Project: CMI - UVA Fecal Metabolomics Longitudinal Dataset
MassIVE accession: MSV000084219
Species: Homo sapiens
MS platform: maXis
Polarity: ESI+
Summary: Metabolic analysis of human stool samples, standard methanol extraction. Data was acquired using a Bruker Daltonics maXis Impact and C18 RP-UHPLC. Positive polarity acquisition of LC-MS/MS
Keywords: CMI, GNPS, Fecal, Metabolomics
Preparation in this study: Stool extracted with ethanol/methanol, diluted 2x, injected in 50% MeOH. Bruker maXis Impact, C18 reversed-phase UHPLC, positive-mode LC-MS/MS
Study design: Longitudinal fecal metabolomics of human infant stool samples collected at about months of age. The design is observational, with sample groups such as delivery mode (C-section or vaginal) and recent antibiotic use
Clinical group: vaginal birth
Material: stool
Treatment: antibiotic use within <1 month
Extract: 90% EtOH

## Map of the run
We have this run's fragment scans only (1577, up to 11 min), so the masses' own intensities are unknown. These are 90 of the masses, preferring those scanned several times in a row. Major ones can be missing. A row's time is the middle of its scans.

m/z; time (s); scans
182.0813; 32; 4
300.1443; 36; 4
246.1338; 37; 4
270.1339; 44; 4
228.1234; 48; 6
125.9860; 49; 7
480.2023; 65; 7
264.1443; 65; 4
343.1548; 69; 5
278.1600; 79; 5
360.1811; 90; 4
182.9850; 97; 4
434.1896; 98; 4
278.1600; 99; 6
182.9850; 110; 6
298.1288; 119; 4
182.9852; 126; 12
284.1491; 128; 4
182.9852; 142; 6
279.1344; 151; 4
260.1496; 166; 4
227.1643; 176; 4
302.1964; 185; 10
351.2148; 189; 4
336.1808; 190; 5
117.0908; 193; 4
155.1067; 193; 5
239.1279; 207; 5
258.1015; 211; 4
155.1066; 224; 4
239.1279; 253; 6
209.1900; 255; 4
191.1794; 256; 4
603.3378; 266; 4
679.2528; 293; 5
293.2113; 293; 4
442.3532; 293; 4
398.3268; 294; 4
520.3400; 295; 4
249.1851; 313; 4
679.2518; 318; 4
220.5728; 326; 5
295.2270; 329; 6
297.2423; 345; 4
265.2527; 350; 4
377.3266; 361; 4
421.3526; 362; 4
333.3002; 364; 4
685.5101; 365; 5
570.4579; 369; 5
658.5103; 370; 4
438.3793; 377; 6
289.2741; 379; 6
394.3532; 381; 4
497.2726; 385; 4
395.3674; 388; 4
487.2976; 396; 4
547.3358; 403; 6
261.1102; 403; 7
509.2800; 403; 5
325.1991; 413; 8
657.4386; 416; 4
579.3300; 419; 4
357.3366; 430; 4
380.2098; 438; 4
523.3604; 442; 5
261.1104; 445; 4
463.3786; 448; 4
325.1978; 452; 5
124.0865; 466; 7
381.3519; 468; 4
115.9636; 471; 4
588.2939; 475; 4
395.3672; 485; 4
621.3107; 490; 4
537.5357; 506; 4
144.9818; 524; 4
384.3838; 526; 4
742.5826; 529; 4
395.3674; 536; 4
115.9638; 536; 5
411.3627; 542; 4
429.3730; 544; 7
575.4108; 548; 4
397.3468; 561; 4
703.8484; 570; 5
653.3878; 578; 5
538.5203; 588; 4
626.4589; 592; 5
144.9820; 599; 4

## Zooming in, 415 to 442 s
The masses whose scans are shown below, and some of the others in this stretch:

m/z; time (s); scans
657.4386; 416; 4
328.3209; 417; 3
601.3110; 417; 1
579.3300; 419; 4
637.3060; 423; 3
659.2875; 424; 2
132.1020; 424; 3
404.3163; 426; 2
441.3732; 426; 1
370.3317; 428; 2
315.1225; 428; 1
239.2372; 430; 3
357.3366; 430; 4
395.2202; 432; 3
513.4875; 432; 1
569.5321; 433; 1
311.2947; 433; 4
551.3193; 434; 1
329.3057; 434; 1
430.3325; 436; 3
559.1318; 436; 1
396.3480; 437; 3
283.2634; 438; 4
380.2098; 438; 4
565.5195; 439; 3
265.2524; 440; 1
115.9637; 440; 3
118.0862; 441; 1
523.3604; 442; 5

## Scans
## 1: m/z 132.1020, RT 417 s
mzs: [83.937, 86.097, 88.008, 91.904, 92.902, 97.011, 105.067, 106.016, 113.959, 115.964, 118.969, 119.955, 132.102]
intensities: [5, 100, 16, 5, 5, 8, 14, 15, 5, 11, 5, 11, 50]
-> Precursor loses CH2O2 to 86.097. Likely formula C6H13NO2 ([M+H]+, ion C6H14NO2+). This scan alone may not settle the call.
Possible structures for C6H13NO2 [M+H]+ (probability):
  Leucine, CC(C)CC(N)C(=O)O (47%)
  Isoleucine, CCC(C)C(N)C(=O)O (6%)
  something else (47%)

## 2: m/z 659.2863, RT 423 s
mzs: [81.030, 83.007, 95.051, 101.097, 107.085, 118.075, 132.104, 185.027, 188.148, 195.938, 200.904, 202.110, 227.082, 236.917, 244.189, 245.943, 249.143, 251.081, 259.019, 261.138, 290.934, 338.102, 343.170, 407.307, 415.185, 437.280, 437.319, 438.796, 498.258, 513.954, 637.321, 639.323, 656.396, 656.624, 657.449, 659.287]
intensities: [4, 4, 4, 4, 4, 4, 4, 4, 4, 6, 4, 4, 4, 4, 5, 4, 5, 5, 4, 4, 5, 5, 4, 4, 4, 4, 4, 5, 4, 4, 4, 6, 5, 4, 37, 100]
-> Tentative composition C33H50NaO8P2+. This ion alone may not settle the call.

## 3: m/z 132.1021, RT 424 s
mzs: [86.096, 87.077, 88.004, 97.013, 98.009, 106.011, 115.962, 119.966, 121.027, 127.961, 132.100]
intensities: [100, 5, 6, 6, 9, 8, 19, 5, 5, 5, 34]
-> Precursor loses CH2O2 to 86.096. [M+H]+ of C6H13NO2; a weak lead is Leucine, CC(C)CC(N)C(=O)O or something close to it.

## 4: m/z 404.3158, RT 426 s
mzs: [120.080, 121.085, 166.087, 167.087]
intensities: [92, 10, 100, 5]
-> Likely Phe-C16:0, CCCCCCCCCCCCCCCC(=O)NC(Cc1ccccc1)C(=O)O or a close isomer (C25H41NO3, [M+H]+).

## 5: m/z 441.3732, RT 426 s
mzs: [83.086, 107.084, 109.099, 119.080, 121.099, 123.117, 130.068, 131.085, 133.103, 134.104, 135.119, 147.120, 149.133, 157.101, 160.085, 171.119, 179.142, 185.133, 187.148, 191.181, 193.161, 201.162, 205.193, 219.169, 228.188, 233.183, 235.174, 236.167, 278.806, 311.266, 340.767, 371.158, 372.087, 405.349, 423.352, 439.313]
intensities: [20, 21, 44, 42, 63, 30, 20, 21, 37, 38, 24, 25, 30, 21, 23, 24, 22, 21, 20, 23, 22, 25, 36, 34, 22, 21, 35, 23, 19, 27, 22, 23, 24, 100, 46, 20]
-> Tentative composition C30H49O2+. Some main peaks are unassigned, so the spectrum may be mixed.

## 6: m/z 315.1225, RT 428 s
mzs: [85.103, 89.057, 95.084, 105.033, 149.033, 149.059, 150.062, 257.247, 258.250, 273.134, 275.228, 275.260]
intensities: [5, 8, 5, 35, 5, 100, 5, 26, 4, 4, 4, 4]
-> Likely Diethylene glycol dibenzoate, O=C(OCCOCCOC(=O)c1ccccc1)c1ccccc1 or a close isomer (C18H18O5, [M+H]+).
Possible structures for C18H18O5 [M+H]+ (probability):
  Diethylene glycol dibenzoate, O=C(OCCOCCOC(=O)c1ccccc1)c1ccccc1 (45%)
  something else (55%)

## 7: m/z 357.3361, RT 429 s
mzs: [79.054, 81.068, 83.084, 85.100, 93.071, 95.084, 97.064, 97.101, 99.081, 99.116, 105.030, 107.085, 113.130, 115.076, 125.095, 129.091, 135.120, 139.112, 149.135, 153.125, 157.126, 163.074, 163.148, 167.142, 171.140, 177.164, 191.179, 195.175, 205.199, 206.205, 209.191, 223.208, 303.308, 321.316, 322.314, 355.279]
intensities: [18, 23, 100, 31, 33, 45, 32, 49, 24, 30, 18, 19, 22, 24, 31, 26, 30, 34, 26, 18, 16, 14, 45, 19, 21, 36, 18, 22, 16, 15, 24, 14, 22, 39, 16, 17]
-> The ion is C22H45O3+. This scan alone may not settle the call.

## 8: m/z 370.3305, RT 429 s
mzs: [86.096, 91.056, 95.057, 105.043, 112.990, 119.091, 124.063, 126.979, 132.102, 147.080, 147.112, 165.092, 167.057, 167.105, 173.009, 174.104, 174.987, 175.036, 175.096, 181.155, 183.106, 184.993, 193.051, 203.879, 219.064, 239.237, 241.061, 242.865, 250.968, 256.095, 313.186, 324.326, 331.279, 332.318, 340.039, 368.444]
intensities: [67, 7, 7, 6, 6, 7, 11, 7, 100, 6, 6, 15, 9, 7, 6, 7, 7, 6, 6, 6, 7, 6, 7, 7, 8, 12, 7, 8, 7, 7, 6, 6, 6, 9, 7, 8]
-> Tentative composition C22H44NO3+.

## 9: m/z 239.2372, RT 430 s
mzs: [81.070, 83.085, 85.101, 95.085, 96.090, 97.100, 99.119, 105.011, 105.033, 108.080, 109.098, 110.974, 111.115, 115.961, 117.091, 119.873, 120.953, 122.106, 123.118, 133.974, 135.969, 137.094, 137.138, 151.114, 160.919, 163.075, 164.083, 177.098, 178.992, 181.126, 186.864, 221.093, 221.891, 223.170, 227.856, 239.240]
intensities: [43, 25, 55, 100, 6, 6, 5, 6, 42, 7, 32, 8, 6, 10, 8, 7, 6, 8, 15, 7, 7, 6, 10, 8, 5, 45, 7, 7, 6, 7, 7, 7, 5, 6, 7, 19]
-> Tentative composition C16H31O+.

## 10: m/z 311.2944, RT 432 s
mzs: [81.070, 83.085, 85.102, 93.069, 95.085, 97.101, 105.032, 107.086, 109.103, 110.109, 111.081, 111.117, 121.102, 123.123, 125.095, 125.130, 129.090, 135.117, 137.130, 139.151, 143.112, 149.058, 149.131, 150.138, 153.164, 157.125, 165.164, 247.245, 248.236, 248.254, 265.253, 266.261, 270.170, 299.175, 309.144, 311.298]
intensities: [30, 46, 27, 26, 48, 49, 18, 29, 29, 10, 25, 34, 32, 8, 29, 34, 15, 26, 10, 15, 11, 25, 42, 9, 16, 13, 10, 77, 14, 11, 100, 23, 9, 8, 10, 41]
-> Precursor loses C2H6O to 265.253. Likely the lipid FA 18:1 ethyl ester (C20H38O2, [M+H]+).

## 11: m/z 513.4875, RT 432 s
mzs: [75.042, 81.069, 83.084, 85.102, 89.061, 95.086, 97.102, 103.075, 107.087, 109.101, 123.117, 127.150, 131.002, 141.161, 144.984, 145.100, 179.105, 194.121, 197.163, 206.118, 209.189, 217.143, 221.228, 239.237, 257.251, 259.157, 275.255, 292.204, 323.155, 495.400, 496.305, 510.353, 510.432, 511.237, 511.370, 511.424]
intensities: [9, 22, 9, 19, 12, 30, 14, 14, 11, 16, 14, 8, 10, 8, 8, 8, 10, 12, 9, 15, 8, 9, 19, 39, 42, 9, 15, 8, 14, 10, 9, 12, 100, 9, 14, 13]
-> Tentative composition C32H65O4+. Some main peaks are unassigned, so the spectrum may be mixed.

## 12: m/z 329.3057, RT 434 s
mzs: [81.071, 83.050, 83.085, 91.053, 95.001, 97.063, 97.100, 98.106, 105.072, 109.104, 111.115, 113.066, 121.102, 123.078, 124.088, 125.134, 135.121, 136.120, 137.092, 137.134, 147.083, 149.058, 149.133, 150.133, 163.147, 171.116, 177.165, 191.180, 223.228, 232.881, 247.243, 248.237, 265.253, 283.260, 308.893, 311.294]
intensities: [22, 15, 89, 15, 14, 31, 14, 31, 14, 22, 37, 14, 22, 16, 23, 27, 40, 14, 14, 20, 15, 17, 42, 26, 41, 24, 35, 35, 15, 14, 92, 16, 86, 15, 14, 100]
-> Precursor loses H2O to 311.294. Likely formula C20H40O3 ([M+H]+, ion C20H41O3+).

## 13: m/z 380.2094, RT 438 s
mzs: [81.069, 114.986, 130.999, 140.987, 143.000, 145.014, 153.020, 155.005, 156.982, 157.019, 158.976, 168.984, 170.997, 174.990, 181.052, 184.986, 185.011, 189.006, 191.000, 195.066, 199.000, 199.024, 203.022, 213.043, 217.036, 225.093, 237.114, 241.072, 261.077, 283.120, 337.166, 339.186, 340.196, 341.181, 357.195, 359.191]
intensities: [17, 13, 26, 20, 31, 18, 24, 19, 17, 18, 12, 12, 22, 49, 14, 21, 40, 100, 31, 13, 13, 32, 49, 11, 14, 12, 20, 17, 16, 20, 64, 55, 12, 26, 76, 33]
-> Reads as metal adduct ion.

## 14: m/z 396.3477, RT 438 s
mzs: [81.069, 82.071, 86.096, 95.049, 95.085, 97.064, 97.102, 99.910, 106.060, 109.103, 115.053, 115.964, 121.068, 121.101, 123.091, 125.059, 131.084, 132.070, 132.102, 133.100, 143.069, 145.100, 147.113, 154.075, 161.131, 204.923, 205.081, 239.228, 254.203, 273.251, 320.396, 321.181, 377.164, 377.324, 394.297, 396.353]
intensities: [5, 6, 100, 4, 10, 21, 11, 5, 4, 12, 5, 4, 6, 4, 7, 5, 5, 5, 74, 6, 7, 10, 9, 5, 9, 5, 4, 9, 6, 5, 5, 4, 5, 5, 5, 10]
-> A weak lead: FA 18:1 amide of leucine, C24H45NO3, [M+H]+.

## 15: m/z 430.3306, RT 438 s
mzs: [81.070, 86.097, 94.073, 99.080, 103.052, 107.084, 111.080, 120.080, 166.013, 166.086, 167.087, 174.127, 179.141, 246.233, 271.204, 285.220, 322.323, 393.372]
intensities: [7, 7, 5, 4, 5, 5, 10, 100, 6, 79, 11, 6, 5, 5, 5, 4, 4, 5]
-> Tentative composition C27H44NO3+.

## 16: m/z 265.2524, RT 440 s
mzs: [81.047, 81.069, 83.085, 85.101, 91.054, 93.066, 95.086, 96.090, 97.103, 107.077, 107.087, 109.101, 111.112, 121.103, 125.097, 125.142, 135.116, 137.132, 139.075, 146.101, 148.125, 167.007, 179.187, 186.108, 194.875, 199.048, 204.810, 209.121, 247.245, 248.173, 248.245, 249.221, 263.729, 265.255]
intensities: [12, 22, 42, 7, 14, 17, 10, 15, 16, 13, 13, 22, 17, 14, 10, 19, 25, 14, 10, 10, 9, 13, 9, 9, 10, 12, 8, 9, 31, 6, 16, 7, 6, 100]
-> By mass alone: 135.116 C10H15+, 109.101 C8H13+, 95.086 C7H11+, 85.101 C6H13+, 83.085 C6H11+.

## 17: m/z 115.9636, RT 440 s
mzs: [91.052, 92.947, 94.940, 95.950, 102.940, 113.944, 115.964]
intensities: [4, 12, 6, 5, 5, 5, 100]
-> Reads as inorganic or metal-containing ion.

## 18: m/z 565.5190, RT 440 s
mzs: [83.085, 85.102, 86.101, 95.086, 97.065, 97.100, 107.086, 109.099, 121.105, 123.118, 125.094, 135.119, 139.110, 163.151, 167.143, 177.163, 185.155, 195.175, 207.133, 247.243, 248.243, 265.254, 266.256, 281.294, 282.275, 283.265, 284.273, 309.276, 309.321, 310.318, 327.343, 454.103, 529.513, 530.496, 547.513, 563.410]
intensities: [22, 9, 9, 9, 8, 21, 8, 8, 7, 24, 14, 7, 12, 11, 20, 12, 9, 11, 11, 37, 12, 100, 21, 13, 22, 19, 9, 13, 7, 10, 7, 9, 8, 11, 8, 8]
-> The ion is C36H69O4+.

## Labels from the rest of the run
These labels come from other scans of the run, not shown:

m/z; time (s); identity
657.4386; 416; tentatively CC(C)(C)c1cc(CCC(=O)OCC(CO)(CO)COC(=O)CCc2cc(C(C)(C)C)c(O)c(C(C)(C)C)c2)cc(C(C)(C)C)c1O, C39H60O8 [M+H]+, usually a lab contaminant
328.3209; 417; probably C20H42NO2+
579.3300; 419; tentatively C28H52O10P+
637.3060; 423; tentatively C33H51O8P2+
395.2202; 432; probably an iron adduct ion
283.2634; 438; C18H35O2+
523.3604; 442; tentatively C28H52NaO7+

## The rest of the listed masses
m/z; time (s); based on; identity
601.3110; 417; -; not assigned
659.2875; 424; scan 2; tentatively C33H50NaO8P2+
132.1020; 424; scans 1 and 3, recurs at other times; tentatively Leucine or an isomer, C6H13NO2 [M+H]+ (perhaps background, or a peak's tail)
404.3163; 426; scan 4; likely Phe-C16:0 or an isomer, C25H41NO3 [M+H]+
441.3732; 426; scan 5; tentatively C30H49O2+ (the spectrum may be mixed)
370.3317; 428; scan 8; tentatively C22H44NO3+
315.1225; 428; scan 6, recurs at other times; likely Diethylene glycol dibenzoate or an isomer, C18H18O5 [M+H]+, usually a lab contaminant (perhaps background, or a peak's tail)
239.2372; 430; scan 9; tentatively C16H31O+
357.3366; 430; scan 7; probably C22H45O3+
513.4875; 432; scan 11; tentatively C32H65O4+ (the spectrum may be mixed)
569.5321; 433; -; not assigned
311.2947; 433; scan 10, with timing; likely FA 18:1 ethyl ester, C20H38O2 [M+H]+, though it may just be [M+H-H2O]+ of the molecule that gives 329.3057 (C20H40O3)
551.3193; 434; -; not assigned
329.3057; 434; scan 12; probably C20H40O3 [M+H]+
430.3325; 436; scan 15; tentatively C27H44NO3+
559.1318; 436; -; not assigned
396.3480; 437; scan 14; tentatively FA 18:1 amide of leucine, C24H45NO3 [M+H]+
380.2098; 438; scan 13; probably a metal adduct ion
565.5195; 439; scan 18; probably C36H69O4+
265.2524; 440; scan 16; not assigned
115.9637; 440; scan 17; probably an inorganic or metal-containing ion
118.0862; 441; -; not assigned